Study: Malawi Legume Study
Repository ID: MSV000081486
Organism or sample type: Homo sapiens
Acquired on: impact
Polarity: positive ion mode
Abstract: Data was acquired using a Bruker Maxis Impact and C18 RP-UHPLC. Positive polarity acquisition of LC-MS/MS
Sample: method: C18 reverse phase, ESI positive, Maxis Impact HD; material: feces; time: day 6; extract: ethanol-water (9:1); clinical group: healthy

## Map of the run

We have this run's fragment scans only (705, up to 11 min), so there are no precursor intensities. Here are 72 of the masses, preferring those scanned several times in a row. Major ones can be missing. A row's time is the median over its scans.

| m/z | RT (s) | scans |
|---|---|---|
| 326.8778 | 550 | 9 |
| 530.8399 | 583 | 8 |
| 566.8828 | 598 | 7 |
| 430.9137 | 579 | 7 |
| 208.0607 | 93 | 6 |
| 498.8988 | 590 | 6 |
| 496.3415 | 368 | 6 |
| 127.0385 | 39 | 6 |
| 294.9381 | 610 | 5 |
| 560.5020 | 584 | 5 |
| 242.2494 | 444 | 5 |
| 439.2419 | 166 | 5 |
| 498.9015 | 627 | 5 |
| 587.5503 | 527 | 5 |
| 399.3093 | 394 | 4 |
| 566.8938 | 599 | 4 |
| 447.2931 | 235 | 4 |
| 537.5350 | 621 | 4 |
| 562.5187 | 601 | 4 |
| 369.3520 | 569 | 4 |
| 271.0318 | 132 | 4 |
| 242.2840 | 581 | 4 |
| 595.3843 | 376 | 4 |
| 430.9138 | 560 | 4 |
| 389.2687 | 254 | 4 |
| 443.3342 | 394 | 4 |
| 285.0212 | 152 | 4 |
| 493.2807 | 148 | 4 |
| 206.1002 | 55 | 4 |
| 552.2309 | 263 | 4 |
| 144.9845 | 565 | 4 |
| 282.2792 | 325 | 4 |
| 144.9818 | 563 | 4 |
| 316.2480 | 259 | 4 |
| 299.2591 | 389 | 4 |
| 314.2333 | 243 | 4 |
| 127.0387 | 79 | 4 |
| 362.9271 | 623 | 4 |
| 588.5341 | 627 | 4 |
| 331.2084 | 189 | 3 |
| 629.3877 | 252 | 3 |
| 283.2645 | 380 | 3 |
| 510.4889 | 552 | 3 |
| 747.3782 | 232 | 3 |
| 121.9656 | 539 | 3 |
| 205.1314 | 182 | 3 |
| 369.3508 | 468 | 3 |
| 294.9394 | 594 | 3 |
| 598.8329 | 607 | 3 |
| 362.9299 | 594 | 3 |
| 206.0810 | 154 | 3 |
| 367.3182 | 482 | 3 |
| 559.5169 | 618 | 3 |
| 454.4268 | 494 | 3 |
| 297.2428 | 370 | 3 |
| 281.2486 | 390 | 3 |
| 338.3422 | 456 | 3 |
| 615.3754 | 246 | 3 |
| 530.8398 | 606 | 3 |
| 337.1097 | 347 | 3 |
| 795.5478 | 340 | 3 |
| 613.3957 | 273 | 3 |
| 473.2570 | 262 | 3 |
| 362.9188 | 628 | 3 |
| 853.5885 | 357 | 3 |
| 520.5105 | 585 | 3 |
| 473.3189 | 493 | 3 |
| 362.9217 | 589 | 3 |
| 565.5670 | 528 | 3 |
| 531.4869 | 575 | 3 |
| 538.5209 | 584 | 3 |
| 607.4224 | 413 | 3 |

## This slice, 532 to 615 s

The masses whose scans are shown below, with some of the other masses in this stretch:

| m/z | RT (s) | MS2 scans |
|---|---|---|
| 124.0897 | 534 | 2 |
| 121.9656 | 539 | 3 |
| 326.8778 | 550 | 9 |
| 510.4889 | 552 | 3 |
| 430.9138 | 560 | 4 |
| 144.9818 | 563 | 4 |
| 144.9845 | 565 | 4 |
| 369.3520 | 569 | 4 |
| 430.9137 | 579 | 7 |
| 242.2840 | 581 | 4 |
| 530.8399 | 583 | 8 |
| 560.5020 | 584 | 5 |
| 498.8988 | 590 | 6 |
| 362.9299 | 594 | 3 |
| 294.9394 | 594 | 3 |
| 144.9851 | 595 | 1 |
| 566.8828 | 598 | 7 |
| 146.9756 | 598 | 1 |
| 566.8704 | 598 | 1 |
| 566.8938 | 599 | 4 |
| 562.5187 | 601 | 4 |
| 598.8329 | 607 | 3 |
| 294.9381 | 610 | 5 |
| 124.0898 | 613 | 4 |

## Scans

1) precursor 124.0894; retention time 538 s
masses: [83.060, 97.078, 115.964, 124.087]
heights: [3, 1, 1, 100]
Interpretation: The ion is C6H10N3+. Confidence 0.92.
Peak formulas, by exact mass: 83.060: C4H7N2+; 124.087: C6H10N3+ precursor

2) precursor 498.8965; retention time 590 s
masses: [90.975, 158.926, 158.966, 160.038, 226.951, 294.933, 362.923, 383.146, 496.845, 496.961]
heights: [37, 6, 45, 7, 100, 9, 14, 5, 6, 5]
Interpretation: Likely inorganic or metal-containing ion. Confidence 0.80.

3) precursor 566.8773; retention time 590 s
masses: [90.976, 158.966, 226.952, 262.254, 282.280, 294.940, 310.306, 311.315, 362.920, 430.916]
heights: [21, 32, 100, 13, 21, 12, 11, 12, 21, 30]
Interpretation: Likely inorganic or metal-containing ion. This scan alone may not settle the call. Confidence 0.68.

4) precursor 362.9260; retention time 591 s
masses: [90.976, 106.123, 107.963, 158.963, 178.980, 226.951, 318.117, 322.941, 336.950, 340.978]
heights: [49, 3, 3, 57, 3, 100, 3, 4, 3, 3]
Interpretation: Likely salt cluster ion. Confidence 0.80.

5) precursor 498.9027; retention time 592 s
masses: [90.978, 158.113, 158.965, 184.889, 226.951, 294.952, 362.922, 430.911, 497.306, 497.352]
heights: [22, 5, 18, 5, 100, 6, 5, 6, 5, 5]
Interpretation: Likely salt cluster ion. Confidence 0.80.

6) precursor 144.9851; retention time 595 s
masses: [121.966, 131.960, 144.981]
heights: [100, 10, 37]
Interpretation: Best ion formula, uncertain: C5H2N2NaS+. Much of the strong signal is not assigned to this ion.

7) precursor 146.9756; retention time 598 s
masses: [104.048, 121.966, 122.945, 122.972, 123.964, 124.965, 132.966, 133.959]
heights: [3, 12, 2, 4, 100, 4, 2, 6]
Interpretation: Likely inorganic or metal-containing ion. Confidence 0.80.

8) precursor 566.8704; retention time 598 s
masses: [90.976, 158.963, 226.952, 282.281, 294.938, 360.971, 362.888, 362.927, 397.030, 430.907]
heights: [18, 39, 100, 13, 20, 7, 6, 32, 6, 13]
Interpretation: Likely inorganic or metal-containing ion. Confidence 0.80.

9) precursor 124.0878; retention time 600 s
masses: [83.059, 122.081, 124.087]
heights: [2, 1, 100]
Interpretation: Best ion formula, uncertain: C6H10N3+. This scan alone may not settle the call. Confidence 0.53.
Peak formulas, by exact mass: 83.059: C4H7N2+; 124.087: C6H10N3+ precursor

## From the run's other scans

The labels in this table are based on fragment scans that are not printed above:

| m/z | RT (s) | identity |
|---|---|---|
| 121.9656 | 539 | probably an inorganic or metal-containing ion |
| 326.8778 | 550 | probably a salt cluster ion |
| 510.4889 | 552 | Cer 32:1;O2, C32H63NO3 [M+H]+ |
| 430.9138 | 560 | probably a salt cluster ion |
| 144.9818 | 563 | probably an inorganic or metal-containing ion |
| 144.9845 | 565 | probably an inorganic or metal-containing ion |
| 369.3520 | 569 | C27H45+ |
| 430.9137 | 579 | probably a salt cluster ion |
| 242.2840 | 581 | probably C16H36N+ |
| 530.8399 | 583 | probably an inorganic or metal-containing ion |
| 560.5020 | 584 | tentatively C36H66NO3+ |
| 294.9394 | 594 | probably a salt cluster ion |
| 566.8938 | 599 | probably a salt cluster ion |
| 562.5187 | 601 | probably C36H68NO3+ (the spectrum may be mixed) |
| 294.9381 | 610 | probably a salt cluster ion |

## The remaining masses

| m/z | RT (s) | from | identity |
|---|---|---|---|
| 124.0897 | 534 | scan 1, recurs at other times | C6H10N3+ (perhaps background, or a peak's tail) |
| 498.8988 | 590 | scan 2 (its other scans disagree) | probably an inorganic or metal-containing ion |
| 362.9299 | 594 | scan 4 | probably a salt cluster ion |
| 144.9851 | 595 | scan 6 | tentatively C5H2N2NaS+ (the spectrum may be mixed) |
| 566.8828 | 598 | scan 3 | probably an inorganic or metal-containing ion |
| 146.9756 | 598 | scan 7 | probably an inorganic or metal-containing ion |
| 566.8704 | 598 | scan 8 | probably an inorganic or metal-containing ion |
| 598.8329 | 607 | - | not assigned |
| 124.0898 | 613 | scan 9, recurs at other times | tentatively C6H10N3+ (perhaps background, or a peak's tail) |